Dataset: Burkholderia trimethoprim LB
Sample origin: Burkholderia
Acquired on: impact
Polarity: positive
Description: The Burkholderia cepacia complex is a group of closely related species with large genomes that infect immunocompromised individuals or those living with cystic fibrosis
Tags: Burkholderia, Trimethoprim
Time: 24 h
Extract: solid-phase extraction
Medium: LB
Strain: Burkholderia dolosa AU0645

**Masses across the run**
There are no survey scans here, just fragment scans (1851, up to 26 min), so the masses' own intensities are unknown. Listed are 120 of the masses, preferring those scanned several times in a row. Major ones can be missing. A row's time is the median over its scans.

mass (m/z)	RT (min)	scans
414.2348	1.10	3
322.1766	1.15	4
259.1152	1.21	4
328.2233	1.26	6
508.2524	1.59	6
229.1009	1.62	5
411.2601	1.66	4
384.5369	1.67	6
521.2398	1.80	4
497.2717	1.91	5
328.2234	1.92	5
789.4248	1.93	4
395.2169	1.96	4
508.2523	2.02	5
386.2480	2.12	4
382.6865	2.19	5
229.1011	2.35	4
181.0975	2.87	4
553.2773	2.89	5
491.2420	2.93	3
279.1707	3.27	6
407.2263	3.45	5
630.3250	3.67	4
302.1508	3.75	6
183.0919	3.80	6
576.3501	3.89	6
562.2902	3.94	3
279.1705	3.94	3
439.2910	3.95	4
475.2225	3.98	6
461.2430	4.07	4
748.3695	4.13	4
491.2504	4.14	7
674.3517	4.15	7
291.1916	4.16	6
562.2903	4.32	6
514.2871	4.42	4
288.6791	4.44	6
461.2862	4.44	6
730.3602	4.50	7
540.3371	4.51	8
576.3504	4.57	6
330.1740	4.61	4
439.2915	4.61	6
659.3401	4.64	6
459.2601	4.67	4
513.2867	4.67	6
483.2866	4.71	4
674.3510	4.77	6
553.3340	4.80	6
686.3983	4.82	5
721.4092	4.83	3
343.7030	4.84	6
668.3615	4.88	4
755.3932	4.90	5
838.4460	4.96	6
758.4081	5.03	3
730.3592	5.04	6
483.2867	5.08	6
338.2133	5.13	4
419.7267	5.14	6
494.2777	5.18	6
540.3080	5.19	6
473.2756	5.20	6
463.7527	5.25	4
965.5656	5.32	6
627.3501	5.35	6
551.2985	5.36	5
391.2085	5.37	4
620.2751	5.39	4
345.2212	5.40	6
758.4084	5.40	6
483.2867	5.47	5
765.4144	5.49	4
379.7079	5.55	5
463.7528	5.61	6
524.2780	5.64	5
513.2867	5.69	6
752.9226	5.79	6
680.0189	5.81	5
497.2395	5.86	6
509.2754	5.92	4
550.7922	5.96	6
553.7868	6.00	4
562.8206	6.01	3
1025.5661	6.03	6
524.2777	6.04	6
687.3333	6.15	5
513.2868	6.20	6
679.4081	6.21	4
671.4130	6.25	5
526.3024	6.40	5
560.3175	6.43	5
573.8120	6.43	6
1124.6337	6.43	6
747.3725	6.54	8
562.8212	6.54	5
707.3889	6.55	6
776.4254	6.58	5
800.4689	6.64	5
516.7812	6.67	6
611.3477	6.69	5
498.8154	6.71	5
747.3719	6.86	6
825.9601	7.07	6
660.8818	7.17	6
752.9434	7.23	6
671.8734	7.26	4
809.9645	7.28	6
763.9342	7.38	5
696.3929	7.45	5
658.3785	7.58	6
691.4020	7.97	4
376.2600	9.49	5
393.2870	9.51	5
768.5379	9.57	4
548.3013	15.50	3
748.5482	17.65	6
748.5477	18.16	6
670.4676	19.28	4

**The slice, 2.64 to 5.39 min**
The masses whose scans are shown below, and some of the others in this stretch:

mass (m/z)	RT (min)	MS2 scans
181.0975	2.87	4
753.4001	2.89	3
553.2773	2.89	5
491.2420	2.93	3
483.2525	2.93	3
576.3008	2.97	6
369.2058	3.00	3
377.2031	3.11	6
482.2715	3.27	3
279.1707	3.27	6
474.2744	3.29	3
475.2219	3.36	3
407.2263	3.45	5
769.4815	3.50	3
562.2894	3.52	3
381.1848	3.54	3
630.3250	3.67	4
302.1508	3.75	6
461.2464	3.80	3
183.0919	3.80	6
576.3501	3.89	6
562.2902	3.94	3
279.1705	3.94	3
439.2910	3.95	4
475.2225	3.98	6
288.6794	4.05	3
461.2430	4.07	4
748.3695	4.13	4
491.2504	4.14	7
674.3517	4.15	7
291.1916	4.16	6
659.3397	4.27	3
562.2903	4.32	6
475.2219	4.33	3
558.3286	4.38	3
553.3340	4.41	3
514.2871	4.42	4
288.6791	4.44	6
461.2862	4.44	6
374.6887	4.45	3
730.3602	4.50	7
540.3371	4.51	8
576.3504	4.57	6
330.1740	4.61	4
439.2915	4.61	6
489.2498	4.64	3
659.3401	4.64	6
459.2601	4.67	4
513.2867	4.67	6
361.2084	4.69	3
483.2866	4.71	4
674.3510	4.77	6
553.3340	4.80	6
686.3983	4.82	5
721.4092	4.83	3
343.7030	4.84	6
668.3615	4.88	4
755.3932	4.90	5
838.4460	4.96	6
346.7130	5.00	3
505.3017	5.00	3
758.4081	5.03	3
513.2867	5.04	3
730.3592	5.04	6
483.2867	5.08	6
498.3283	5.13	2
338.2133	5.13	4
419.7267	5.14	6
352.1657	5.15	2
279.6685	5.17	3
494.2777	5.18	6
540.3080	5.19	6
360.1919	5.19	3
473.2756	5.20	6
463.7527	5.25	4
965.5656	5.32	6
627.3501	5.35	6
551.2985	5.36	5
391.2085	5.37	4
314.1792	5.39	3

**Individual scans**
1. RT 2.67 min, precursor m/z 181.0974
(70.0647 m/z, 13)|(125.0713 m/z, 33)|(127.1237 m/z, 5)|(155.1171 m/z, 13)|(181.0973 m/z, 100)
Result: The ion is C9H13N2O2+. (p = 0.97).
Fragment ions:
  70.0647 = C4H8N+
  125.0713 = C6H9N2O+ (C3H4O lost)
  181.0973 = C9H13N2O2+ (precursor)

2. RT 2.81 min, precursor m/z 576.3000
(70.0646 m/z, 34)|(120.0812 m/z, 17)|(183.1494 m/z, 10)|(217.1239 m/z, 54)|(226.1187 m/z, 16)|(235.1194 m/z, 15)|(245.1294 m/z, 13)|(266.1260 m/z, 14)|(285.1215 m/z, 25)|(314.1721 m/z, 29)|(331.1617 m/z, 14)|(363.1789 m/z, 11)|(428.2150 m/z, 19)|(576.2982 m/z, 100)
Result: By mass alone: 120.0812 C8H10N+, 70.0646 C4H8N+. Possible markers: 120.0812 (phenylalanine immonium), 70.0646 (proline immonium). No formula scored well. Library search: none.

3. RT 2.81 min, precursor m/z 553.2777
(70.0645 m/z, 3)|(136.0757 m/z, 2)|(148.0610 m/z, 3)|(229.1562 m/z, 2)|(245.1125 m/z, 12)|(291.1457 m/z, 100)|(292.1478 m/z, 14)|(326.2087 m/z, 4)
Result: No formula scored well. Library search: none.

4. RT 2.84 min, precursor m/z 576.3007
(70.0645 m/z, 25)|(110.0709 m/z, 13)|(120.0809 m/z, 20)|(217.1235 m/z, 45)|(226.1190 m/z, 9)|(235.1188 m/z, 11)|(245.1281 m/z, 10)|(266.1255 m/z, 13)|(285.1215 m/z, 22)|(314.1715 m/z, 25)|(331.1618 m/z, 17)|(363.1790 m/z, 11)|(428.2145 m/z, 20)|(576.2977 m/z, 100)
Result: Tentative composition C23H42N7O10+. This spectrum alone may not be enough to confirm it. (p = 0.68).
Fragment ions:
  70.0645 = C4H8N+
  110.0709 = C5H8N3+
  120.0809 = C8H10N+
  226.1190 = C10H16N3O3+
  235.1188 = C11H15N4O2+
  245.1281 = C14H17N2O2+
  331.1618 = C13H23N4O6+
  428.2145 = C18H30N5O7+
  576.2977 = C23H42N7O10+ (precursor)

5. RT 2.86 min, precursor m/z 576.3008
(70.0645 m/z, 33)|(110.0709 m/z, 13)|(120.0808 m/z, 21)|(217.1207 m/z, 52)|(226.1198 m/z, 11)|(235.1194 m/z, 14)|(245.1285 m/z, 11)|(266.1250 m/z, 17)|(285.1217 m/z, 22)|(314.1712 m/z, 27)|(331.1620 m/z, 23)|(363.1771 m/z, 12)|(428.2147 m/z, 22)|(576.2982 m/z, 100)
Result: Tentative composition C23H42N7O10+. This spectrum alone may not be enough to confirm it. (p = 0.61).
Fragment ions:
  70.0645 = C4H8N+
  110.0709 = C5H8N3+
  120.0808 = C8H10N+
  217.1207 = C12H15N3O+•
  226.1198 = C12H18O4+•
  235.1194 = C11H15N4O2+
  245.1285 = C14H17N2O2+
  266.1250 = C11H16N5O3+
  285.1217 = C14H15N5O2+•
  363.1771 = C15H27N2O8+
  576.2982 = C23H42N7O10+ (precursor)

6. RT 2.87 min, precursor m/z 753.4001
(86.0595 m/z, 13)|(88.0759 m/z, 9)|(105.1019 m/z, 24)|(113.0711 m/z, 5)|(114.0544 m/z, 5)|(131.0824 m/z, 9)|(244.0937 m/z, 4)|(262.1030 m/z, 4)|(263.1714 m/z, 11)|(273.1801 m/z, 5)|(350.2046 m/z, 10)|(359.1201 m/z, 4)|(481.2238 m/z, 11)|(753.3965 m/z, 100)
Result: By mass alone: 114.0544 C5H8NO2+, 113.0711 C5H9N2O+, 105.1019 C4H13N2O+, 88.0759 C4H10NO+, 86.0595 C4H8NO+. No formula scored well. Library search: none.

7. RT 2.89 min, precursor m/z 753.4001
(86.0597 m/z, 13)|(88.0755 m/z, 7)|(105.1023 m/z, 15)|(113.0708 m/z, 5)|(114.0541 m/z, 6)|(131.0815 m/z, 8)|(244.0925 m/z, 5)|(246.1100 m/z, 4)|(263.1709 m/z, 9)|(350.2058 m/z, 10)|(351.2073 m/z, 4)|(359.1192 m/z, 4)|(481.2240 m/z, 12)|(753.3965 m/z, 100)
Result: By mass alone: 131.0815 C5H11N2O2+, 113.0708 C5H9N2O+, 105.1023 C4H13N2O+, 88.0755 C4H10NO+, 86.0597 C4H8NO+. No formula scored well. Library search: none.

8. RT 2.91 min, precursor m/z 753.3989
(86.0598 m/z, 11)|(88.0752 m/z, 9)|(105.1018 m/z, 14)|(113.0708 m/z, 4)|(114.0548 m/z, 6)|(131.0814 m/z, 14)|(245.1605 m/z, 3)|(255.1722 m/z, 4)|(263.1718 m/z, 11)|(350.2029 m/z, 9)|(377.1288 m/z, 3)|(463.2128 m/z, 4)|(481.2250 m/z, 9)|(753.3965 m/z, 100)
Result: By mass alone: 131.0814 C5H11N2O2+, 114.0548 C5H8NO2+, 113.0708 C5H9N2O+, 105.1018 C4H13N2O+, 88.0752 C4H10NO+, 86.0598 C4H8NO+. No formula scored well. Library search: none.

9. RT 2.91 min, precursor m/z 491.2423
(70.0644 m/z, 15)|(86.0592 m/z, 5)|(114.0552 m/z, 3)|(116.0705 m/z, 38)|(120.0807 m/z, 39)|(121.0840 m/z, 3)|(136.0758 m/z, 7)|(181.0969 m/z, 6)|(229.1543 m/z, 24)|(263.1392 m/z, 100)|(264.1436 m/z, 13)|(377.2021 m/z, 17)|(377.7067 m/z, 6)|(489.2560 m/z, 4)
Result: By mass alone: 136.0758 C8H10NO+, 120.0807 C8H10N+, 116.0705 C5H10NO2+. Possible markers: 120.0807 (phenylalanine immonium). Formula candidates: C22H39N2O8S+, score 0.13. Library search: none.

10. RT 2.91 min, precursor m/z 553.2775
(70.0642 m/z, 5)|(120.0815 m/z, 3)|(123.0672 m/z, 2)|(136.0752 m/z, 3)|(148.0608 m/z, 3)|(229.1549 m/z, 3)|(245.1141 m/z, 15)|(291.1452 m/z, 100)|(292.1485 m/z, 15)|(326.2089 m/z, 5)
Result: No formula scored well. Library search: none.

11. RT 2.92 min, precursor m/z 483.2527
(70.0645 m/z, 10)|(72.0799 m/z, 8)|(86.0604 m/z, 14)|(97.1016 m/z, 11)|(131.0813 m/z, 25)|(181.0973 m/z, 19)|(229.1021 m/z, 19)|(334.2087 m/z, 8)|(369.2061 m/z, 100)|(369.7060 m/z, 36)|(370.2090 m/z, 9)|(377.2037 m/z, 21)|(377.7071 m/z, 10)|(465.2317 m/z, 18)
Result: By mass alone: 131.0813 C5H11N2O2+, 97.1016 C7H13+, 86.0604 C4H8NO+, 70.0645 C4H8N+. No formula scored well. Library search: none.

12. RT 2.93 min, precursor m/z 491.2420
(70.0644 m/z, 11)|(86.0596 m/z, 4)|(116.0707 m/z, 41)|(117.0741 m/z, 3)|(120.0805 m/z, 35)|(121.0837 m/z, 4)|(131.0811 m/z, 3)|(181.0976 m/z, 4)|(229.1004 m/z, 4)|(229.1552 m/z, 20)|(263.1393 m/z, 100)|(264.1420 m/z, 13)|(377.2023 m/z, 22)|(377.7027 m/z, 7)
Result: By mass alone: 120.0805 C8H10N+, 116.0707 C5H10NO2+. Possible markers: 120.0805 (phenylalanine immonium). No formula scored well. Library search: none.

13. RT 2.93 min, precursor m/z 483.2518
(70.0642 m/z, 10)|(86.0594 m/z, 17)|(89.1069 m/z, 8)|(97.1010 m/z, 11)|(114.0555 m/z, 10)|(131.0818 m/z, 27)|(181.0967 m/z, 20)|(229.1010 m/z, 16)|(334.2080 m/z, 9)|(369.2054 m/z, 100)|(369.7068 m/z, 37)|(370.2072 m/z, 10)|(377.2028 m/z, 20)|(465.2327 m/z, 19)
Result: By mass alone: 131.0818 C5H11N2O2+, 97.1010 C7H13+, 89.1069 C4H13N2+, 86.0594 C4H8NO+. No formula scored well. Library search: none.

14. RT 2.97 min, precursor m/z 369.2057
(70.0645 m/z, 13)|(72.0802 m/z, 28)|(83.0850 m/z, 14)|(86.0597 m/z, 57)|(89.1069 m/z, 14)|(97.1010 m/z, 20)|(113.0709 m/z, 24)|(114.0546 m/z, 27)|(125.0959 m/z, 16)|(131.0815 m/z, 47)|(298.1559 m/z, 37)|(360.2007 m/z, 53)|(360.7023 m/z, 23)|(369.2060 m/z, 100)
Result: By mass alone: 131.0815 C5H11N2O2+, 125.0959 C8H13O+, 114.0546 C5H8NO2+, 113.0709 C5H9N2O+, 97.1010 C7H13+, 89.1069 C4H13N2+, 86.0597 C4H8NO+, 83.0850 C6H11+, 72.0802 C4H10N+, 70.0645 C4H8N+. Possible markers: 70.0645 (proline immonium). No formula scored well. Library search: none.

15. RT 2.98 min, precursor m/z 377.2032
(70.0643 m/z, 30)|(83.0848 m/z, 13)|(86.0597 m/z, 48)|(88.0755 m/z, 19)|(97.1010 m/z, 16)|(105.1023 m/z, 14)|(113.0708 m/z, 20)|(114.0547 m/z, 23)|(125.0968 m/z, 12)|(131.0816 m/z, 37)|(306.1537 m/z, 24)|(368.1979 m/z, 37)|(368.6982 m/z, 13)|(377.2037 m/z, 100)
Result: By mass alone: 131.0816 C5H11N2O2+, 114.0547 C5H8NO2+, 113.0708 C5H9N2O+, 105.1023 C4H13N2O+, 97.1010 C7H13+, 88.0755 C4H10NO+, 86.0597 C4H8NO+. No formula scored well. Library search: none.

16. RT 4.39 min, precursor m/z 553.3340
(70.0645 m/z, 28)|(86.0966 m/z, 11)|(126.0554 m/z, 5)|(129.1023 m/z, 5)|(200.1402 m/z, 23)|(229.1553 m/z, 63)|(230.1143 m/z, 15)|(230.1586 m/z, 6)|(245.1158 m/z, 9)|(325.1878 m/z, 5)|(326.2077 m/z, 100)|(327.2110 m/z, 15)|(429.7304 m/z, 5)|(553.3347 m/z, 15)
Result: Tentatively CCC(C)C(NC(=O)C(N)CC(N)=O)C(=O)N1CCCC1C(=O)N1CCCC1C(=O)NC(CC(C)C)C(=O)O or a related isomer (C26H44N6O7, [M+H]+). (p = 0.53). Class: Polypeptides.
Fragment ions:
  70.0645 = C4H8N+
  86.0966 = C5H12N+
  126.0554 = C6H8NO2+
  129.1023 = C6H13N2O+
  229.1553 = C11H21N2O3+
  326.2077 = C16H28N3O4+
  553.3347 = C26H45N6O7+ (precursor)

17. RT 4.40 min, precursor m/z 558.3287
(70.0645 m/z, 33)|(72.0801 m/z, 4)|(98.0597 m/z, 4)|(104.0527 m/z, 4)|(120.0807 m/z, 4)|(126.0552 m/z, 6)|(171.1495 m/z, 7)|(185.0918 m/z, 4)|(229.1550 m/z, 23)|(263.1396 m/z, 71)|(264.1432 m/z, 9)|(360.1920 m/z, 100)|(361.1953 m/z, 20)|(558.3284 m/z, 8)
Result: [M+H]+ of C29H43N5O6; probably CC(C)C(N)C(=O)NC(C(=O)N1CCCC1C(=O)N1CCCC1C(=O)NC(Cc1ccccc1)C(=O)O)C(C)C or a near isomer. (p = 0.78). Class: Polypeptides.
Fragment ions:
  70.0645 = C4H8N+
  72.0801 = C4H10N+
  98.0597 = C5H8NO+
  126.0552 = C6H8NO2+
  171.1495 = C9H19N2O+
  229.1550 = C11H21N2O3+
  263.1396 = C14H19N2O3+
  360.1920 = C19H26N3O4+
  558.3284 = C29H44N5O6+ (precursor)

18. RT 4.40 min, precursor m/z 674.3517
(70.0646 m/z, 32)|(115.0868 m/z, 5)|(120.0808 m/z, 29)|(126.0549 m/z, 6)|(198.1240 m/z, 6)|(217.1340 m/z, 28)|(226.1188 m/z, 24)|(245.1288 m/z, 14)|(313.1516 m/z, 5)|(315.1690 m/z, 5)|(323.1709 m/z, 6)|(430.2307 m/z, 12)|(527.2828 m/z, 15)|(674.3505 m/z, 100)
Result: [M+H]+ of C32H47N7O9; probably CC(C)C(NC(=O)C(CO)NC(=O)C(CCC(N)=O)NC(=O)C1CCCN1C(=O)C1CCCN1C(=O)C(N)Cc1ccccc1)C(=O)O or a near isomer. (p = 0.77). Class: Polypeptides.
Fragment ions:
  70.0646 = C4H8N+
  115.0868 = C5H11N2O+
  120.0808 = C8H10N+
  126.0549 = C6H8NO2+
  198.1240 = C9H16N3O2+
  217.1340 = C13H17N2O+
  226.1188 = C10H16N3O3+
  245.1288 = C14H17N2O2+
  527.2828 = C23H39N6O8+
  674.3505 = C32H48N7O9+ (precursor)

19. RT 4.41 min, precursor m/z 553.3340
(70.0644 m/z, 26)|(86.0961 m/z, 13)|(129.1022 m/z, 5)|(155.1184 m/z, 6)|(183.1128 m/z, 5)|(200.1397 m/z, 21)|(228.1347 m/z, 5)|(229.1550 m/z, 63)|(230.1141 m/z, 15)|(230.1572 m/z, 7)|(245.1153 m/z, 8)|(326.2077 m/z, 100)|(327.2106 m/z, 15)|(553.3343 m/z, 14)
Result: Tentatively CCC(C)C(NC(=O)C(N)CC(N)=O)C(=O)N1CCCC1C(=O)N1CCCC1C(=O)NC(CC(C)C)C(=O)O or a related isomer (C26H44N6O7, [M+H]+). (p = 0.53). Class: Polypeptides.
Fragment ions:
  70.0644 = C4H8N+
  86.0961 = C5H12N+
  129.1022 = C6H13N2O+
  155.1184 = C8H15N2O+
  183.1128 = C9H15N2O2+
  200.1397 = C9H18N3O2+
  228.1347 = C10H18N3O3+
  229.1550 = C11H21N2O3+
  230.1141 = C9H16N3O4+
  326.2077 = C16H28N3O4+
  553.3343 = C26H45N6O7+ (precursor)

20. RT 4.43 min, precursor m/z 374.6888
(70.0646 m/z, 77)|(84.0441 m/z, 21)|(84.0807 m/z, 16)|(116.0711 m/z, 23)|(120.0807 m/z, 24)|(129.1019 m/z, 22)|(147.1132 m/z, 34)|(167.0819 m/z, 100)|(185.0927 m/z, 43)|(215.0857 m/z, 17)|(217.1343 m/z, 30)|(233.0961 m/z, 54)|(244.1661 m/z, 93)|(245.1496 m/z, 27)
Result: By mass alone: 167.0819 C8H11N2O2+, 147.1132 C6H15N2O2+, 129.1019 C6H13N2O+, 120.0807 C8H10N+, 116.0711 C5H10NO2+, 84.0807 C5H10N+, 84.0441 C4H6NO+, 70.0646 C4H8N+. Possible markers: 120.0807 (phenylalanine immonium), 84.0807 (lysine or pipecolate immonium), 84.0441 (glutamate or glutamine fragment). No formula scored well. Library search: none.

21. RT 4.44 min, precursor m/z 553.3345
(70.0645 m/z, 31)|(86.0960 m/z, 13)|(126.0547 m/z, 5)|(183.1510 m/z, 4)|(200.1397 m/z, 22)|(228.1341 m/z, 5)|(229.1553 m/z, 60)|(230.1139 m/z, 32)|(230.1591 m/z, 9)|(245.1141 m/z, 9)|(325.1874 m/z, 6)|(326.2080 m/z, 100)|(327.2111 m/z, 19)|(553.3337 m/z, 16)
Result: Tentatively CCC(C)C(NC(=O)C(N)CC(N)=O)C(=O)N1CCCC1C(=O)N1CCCC1C(=O)NC(CC(C)C)C(=O)O or a related isomer (C26H44N6O7, [M+H]+). (p = 0.52). Class: Polypeptides.
Fragment ions:
  70.0645 = C4H8N+
  86.0960 = C5H12N+
  126.0547 = C6H8NO2+
  200.1397 = C9H18N3O2+
  228.1341 = C10H18N3O3+
  229.1553 = C11H21N2O3+
  230.1139 = C9H16N3O4+
  245.1141 = C11H13N6O+
  325.1874 = C15H25N4O4+
  326.2080 = C16H28N3O4+
  553.3337 = C26H45N6O7+ (precursor)
Structure candidates for C26H44N6O7 [M+H]+, most likely first:
  CCC(C)C(NC(=O)C(N)CC(N)=O)C(=O)N1CCCC1C(=O)N1CCCC1C(=O)NC(CC(C)C)C(=O)O 0.09
  CCC(C)C(NC(=O)C1CCCN1C(=O)C1CCCN1C(=O)C(NC(=O)C(N)CC(N)=O)C(C)CC)C(=O)O (in silico) 0.04
  something else 0.87

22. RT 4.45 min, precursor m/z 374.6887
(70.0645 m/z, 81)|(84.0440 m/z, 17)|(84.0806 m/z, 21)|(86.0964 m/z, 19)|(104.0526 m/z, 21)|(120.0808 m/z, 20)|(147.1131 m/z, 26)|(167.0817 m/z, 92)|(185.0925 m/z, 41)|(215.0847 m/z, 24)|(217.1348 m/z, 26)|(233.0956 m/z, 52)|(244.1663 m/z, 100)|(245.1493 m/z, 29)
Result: By mass alone: 167.0817 C8H11N2O2+, 147.1131 C6H15N2O2+, 120.0808 C8H10N+, 86.0964 C5H12N+, 84.0806 C5H10N+, 84.0440 C4H6NO+, 70.0645 C4H8N+. Possible markers: 120.0808 (phenylalanine immonium), 86.0964 (leucine or isoleucine immonium), 84.0806 (lysine or pipecolate immonium). No formula scored well. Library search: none.

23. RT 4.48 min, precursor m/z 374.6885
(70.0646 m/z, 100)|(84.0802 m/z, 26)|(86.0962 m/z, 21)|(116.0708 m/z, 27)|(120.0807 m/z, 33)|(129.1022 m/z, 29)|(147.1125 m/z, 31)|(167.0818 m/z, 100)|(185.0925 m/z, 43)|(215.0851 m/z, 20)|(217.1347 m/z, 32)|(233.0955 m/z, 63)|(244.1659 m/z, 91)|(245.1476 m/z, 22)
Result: By mass alone: 167.0818 C8H11N2O2+, 147.1125 C6H15N2O2+, 129.1022 C6H13N2O+, 120.0807 C8H10N+, 116.0708 C5H10NO2+, 86.0962 C5H12N+, 84.0802 C5H10N+, 70.0646 C4H8N+. Possible markers: 120.0807 (phenylalanine immonium), 86.0962 (leucine or isoleucine immonium), 84.0802 (lysine or pipecolate immonium). No formula scored well. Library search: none.

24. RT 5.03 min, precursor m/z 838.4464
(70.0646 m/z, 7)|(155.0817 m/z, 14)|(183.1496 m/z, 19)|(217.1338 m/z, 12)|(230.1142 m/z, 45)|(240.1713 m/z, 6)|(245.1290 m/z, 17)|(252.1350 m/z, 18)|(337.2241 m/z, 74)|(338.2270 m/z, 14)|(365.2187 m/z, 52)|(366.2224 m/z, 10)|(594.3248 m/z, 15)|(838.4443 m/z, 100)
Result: Likely formula C41H59N9O10 ([M+H]+, ion C41H60N9O10+). (p = 0.90). Class: Peptidomimetics.
Fragment ions:
  70.0646 = C4H8N+
  155.0817 = C7H11N2O2+
  183.1496 = C10H19N2O+
  217.1338 = C13H17N2O+
  240.1713 = C12H22N3O2+
  245.1290 = C14H17N2O2+
  337.2241 = C17H29N4O3+
  838.4443 = C41H60N9O10+ (precursor)
Structure candidates for C41H59N9O10 [M+H]+, most likely first:
  CCC(C)C(NC(=O)C1CCCN1C(=O)CNC(=O)C1CCCN1C(=O)C(Cc1ccccc1)NC(=O)C1CCCN1)C(=O)N1CCCC1C(=O)NC(CC(N)=O)C(=O)O 0.43
  CC(C)CC(NC(=O)C1CCCN1C(=O)CNC(=O)C1CCCN1C(=O)C(Cc1ccccc1)NC(=O)C1CCCN1)C(=O)N1CCCC1C(=O)NC(CC(N)=O)C(=O)O (in silico) 0.03
  something else 0.54

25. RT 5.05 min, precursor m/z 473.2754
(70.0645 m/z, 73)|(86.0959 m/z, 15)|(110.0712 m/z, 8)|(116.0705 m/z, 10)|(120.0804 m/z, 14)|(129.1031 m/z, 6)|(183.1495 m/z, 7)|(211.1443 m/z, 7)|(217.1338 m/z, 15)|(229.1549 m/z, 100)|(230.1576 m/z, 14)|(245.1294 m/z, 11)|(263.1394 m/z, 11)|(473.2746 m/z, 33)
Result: Likely formula C25H36N4O5 ([M+H]+, ion C25H37N4O5+). (p = 0.90). Class: Polypeptides.
Fragment ions:
  70.0645 = C4H8N+
  86.0959 = C5H12N+
  110.0712 = C5H8N3+
  116.0705 = C5H10NO2+
  120.0804 = C8H10N+
  129.1031 = C6H13N2O+
  183.1495 = C10H19N2O+
  211.1443 = C11H19N2O2+
  217.1338 = C13H17N2O+
  229.1549 = C11H21N2O3+
  263.1394 = C14H19N2O3+
  473.2746 = C25H37N4O5+ (precursor)
Structure candidates for C25H36N4O5 [M+H]+, most likely first:
  CCC(C)C(NC(=O)C1CCCN1C(=O)C(Cc1ccccc1)NC(=O)C1CCCN1)C(=O)O (in silico) 0.16
  CC(C)CC(NC(=O)C1CCCN1C(=O)C(Cc1ccccc1)NC(=O)C1CCCN1)C(=O)O (in silico) 0.05
  something else 0.79

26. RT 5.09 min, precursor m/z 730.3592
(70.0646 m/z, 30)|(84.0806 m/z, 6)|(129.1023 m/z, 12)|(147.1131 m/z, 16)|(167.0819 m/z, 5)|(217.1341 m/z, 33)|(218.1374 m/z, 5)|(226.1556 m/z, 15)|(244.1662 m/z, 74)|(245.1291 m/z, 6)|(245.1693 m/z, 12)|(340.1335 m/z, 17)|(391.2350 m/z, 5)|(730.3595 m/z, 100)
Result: Likely formula C35H51N7O8S ([M+H]+, ion C35H52N7O8S+). (p = 0.99). Class: Carboxylic acids and derivatives.
Fragment ions:
  70.0646 = C4H8N+
  84.0806 = C5H10N+
  129.1023 = C6H13N2O+
  147.1131 = C6H15N2O2+
  167.0819 = C8H11N2O2+
  217.1341 = C13H17N2O+
  226.1556 = C11H20N3O2+
  244.1662 = C11H22N3O3+
  245.1291 = C14H17N2O2+
  730.3595 = C35H52N7O8S+ (precursor)

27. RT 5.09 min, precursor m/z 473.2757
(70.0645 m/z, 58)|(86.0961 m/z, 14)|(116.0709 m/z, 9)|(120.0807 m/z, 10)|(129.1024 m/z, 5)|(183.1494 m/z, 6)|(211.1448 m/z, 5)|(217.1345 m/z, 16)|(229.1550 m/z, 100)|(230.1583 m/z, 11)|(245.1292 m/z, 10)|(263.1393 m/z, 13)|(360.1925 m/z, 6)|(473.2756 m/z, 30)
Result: Likely formula C25H36N4O5 ([M+H]+, ion C25H37N4O5+). (p = 0.90). Class: Polypeptides.
Fragment ions:
  70.0645 = C4H8N+
  86.0961 = C5H12N+
  116.0709 = C5H10NO2+
  120.0807 = C8H10N+
  129.1024 = C6H13N2O+
  183.1494 = C10H19N2O+
  211.1448 = C11H19N2O2+
  229.1550 = C11H21N2O3+
  245.1292 = C14H17N2O2+
  263.1393 = C14H19N2O3+
  360.1925 = C19H26N3O4+
  473.2756 = C25H37N4O5+ (precursor)
Structure candidates for C25H36N4O5 [M+H]+, most likely first:
  CCC(C)C(NC(=O)C1CCCN1C(=O)C(Cc1ccccc1)NC(=O)C1CCCN1)C(=O)O (in silico) 0.16
  CC(C)CC(NC(=O)C1CCCN1C(=O)C(Cc1ccccc1)NC(=O)C1CCCN1)C(=O)O (in silico) 0.05
  something else 0.79

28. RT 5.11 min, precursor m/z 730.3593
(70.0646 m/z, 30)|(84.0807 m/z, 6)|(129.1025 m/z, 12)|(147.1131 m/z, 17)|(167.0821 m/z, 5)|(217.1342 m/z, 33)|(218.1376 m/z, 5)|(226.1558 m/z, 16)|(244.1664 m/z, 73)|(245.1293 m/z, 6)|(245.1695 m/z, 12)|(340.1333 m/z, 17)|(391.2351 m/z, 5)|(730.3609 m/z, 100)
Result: Likely formula C35H51N7O8S ([M+H]+, ion C35H52N7O8S+). (p = 0.99). Class: Carboxylic acids and derivatives.
Fragment ions:
  70.0646 = C4H8N+
  84.0807 = C5H10N+
  129.1025 = C6H13N2O+
  147.1131 = C6H15N2O2+
  167.0821 = C8H11N2O2+
  217.1342 = C13H17N2O+
  730.3609 = C35H52N7O8S+ (precursor)

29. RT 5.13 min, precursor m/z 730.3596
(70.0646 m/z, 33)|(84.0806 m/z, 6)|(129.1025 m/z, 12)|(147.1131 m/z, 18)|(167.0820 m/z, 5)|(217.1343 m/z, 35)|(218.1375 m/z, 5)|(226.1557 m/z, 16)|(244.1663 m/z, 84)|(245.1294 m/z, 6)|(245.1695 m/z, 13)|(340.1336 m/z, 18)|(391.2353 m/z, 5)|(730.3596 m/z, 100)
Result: Likely formula C35H51N7O8S ([M+H]+, ion C35H52N7O8S+). (p = 0.99). Class: Carboxylic acids and derivatives.
Fragment ions:
  70.0646 = C4H8N+
  84.0806 = C5H10N+
  129.1025 = C6H13N2O+
  147.1131 = C6H15N2O2+
  167.0820 = C8H11N2O2+
  217.1343 = C13H17N2O+
  226.1557 = C11H20N3O2+
  244.1663 = C11H22N3O3+
  730.3596 = C35H52N7O8S+ (precursor)

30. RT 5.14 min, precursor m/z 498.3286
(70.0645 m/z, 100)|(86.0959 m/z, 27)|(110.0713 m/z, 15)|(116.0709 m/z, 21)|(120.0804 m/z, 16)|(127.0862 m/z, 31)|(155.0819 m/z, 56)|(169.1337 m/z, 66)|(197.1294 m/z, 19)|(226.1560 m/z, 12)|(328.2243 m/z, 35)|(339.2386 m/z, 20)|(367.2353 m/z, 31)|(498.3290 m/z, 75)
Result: Likely formula C24H43N5O6 ([M+H]+, ion C24H44N5O6+). (p = 0.99). Class: Polypeptides.
Fragment ions:
  70.0645 = C4H8N+
  86.0959 = C5H12N+
  110.0713 = C5H8N3+
  116.0709 = C5H10NO2+
  120.0804 = C8H10N+
  127.0862 = C6H11N2O+
  155.0819 = C7H11N2O2+
  169.1337 = C9H17N2O+
  339.2386 = C17H31N4O3+
  498.3290 = C24H44N5O6+ (precursor)

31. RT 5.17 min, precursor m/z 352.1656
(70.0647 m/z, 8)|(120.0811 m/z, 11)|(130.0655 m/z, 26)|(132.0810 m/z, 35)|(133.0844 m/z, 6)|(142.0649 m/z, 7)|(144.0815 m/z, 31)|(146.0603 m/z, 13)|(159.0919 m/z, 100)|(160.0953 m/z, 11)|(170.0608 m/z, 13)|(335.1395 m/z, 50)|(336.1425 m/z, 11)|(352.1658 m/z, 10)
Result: Neutral formula C20H21N3O3 ([M+H]+); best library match Trp-Phe, SMILES NC(Cc1c[nH]c2ccccc12)C(=O)NC(Cc1ccccc1)C(=O)O. (Organic acids and derivatives > Carboxylic acids and derivatives).
Fragment ions:
  120.0811 = C8H10N+ phenylalanine immonium
  130.0655 = C9H8N+ indolylmethyl (quinolinium)
  132.0810 = C9H10N+ from *Cc1c[nH]c2ccccc12
  142.0649 = C10H8N+
  144.0815 = C10H10N+
  146.0603 = C9H8NO+
  159.0919 = C10H11N2+ tryptophan immonium
  170.0608 = C11H8NO+
  335.1395 = C20H19N2O3+ (NH3 lost)
  352.1658 = C20H22N3O3+ (precursor)

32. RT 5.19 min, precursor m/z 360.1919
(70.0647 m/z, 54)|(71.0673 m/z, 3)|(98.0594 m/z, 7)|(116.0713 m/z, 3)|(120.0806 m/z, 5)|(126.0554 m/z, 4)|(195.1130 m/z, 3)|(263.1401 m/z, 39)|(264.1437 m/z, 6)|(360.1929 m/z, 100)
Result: The ion is C19H26N3O4+. (p = 1.00). Class: Polypeptides. May be an in-source fragment.
Fragment ions:
  70.0647 = C4H8N+
  98.0594 = C5H8NO+
  116.0713 = C5H10NO2+
  120.0806 = C8H10N+
  126.0554 = C6H8NO2+
  195.1130 = C10H15N2O2+
  360.1929 = C19H26N3O4+ (precursor)

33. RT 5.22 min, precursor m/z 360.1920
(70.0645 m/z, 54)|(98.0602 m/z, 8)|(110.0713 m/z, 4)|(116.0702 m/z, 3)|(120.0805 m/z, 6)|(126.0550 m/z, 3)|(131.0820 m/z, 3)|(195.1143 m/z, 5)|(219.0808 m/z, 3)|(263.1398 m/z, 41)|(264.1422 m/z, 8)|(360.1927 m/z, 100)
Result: The ion is C19H26N3O4+. (p = 1.00). Class: Polypeptides. May be an in-source fragment.
Fragment ions:
  70.0645 = C4H8N+
  98.0602 = C5H8NO+
  110.0713 = C5H8N3+
  116.0702 = C5H10NO2+
  120.0805 = C8H10N+
  126.0550 = C6H8NO2+
  131.0820 = C5H11N2O2+
  219.0808 = C16H11O+
  263.1398 = C14H19N2O3+ (C5H7NO lost)
  360.1927 = C19H26N3O4+ (precursor)

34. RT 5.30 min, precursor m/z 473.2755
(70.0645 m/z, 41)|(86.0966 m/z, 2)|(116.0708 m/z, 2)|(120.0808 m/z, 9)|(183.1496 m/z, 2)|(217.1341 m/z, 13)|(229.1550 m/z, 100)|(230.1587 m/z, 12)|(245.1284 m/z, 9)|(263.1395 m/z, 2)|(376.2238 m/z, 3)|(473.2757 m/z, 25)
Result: The ion is C25H37N4O5+. (p = 0.94). Class: Polypeptides.
Fragment ions:
  70.0645 = C4H8N+
  120.0808 = C8H10N+
  217.1341 = C13H17N2O+
  229.1550 = C11H21N2O3+
  245.1284 = C14H17N2O2+
  473.2757 = C25H37N4O5+ (precursor)

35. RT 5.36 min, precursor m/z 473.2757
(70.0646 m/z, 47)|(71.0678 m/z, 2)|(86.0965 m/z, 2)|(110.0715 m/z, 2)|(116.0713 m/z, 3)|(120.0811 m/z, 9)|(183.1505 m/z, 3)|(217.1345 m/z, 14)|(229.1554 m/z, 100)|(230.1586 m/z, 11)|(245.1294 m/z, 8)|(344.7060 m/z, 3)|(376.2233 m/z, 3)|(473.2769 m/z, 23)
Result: Likely formula C25H36N4O5 ([M+H]+, ion C25H37N4O5+). (p = 0.93). Class: Polypeptides.
Fragment ions:
  70.0646 = C4H8N+
  120.0811 = C8H10N+
  229.1554 = C11H21N2O3+
  473.2769 = C25H37N4O5+ (precursor)
Structure candidates for C25H36N4O5 [M+H]+, most likely first:
  CCC(C)C(NC(=O)C1CCCN1C(=O)C(Cc1ccccc1)NC(=O)C1CCCN1)C(=O)O (in silico) 0.16
  CC(C)CC(NC(=O)C1CCCN1C(=O)C(Cc1ccccc1)NC(=O)C1CCCN1)C(=O)O (in silico) 0.05
  something else 0.79

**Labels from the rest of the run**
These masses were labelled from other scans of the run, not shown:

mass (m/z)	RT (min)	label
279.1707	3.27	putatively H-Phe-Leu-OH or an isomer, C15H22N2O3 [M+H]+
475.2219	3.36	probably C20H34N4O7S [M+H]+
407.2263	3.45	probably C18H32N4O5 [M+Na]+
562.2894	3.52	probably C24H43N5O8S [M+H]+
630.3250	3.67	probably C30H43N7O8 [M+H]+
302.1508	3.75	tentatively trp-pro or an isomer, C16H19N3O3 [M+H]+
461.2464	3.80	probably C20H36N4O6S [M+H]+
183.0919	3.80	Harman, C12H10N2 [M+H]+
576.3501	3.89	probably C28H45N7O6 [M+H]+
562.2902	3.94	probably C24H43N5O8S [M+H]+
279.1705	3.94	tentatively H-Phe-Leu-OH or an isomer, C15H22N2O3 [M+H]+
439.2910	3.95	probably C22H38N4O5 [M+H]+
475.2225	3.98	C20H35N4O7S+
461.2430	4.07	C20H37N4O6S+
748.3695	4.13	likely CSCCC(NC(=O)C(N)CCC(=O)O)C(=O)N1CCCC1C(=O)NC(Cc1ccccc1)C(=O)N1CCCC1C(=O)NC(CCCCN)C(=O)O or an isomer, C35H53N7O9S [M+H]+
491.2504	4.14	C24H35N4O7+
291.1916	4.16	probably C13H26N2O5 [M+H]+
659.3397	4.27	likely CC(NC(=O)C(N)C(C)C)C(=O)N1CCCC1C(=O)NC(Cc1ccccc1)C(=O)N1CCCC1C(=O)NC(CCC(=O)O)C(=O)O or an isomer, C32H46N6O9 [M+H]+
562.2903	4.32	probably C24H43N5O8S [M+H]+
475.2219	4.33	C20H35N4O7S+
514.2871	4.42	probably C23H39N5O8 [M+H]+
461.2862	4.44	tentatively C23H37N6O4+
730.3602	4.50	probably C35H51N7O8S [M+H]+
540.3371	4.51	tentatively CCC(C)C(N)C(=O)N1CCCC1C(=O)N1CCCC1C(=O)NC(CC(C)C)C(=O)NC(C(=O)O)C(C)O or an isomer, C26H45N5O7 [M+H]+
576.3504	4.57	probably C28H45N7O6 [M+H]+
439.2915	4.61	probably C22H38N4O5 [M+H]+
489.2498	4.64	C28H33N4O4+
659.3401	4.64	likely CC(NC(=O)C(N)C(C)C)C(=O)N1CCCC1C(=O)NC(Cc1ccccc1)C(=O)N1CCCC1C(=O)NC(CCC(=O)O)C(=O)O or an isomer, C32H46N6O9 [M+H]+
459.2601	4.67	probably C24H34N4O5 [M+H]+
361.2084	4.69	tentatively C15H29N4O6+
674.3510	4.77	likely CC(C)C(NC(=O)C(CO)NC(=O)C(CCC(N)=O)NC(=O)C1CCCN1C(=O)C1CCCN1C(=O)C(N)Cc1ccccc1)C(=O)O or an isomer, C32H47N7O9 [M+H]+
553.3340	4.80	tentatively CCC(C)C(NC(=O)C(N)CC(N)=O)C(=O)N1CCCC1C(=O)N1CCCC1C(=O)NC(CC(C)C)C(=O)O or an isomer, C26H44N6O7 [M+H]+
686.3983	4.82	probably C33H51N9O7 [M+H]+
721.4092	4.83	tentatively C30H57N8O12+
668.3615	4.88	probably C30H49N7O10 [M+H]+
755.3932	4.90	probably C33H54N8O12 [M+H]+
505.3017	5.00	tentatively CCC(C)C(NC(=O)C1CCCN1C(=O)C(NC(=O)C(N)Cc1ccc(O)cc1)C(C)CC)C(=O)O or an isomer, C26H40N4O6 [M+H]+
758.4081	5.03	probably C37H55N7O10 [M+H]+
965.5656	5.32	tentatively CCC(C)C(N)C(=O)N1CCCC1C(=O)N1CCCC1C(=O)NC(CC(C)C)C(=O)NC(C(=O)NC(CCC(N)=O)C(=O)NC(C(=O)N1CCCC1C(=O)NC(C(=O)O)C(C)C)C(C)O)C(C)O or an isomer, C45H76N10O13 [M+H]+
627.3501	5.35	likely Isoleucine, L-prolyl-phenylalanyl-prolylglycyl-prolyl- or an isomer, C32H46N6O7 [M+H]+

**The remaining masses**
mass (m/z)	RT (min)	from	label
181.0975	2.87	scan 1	C9H13N2O2+
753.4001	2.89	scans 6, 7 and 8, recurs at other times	not assigned (perhaps background, or a peak's tail)
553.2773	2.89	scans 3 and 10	not assigned
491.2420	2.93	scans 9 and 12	not assigned
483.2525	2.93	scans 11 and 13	not assigned
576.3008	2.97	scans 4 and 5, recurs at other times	tentatively C23H42N7O10+ (perhaps background, or a peak's tail)
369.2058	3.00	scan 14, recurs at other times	not assigned (perhaps background, or a peak's tail)
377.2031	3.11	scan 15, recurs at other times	not assigned (perhaps background, or a peak's tail)
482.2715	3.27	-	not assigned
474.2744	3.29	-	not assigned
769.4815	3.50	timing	probably [2M+H]+ of the molecule that gives 407.2263 (C18H32N4O5)
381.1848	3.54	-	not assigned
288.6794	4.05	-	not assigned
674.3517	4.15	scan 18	likely CC(C)C(NC(=O)C(CO)NC(=O)C(CCC(N)=O)NC(=O)C1CCCN1C(=O)C1CCCN1C(=O)C(N)Cc1ccccc1)C(=O)O or an isomer, C32H47N7O9 [M+H]+
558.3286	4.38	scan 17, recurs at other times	likely CC(C)C(N)C(=O)NC(C(=O)N1CCCC1C(=O)N1CCCC1C(=O)NC(Cc1ccccc1)C(=O)O)C(C)C or an isomer, C29H43N5O6 [M+H]+ (perhaps background, or a peak's tail)
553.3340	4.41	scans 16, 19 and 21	tentatively CCC(C)C(NC(=O)C(N)CC(N)=O)C(=O)N1CCCC1C(=O)N1CCCC1C(=O)NC(CC(C)C)C(=O)O or an isomer, C26H44N6O7 [M+H]+
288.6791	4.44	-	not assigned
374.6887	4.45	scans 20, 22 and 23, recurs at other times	not assigned (perhaps background, or a peak's tail)
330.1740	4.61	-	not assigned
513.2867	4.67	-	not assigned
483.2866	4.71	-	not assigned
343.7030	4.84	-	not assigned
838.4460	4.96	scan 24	probably C41H59N9O10 [M+H]+
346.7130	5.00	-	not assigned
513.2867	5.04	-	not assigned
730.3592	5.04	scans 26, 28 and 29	probably C35H51N7O8S [M+H]+
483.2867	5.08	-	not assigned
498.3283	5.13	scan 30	probably C24H43N5O6 [M+H]+
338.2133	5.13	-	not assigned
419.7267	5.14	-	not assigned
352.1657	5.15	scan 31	putatively Trp-Phe, C20H21N3O3 [M+H]+
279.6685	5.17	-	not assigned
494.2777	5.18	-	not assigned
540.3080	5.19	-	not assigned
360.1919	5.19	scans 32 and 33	C19H26N3O4+
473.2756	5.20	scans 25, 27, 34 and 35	probably C25H36N4O5 [M+H]+
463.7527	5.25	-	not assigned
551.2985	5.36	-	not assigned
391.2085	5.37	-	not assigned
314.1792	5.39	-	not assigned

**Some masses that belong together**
- At 3.45 min, 2 masses probably come from one molecule, C18H32N4O5: 407.2263 [M+Na]+ and 769.4815 [2M+H]+.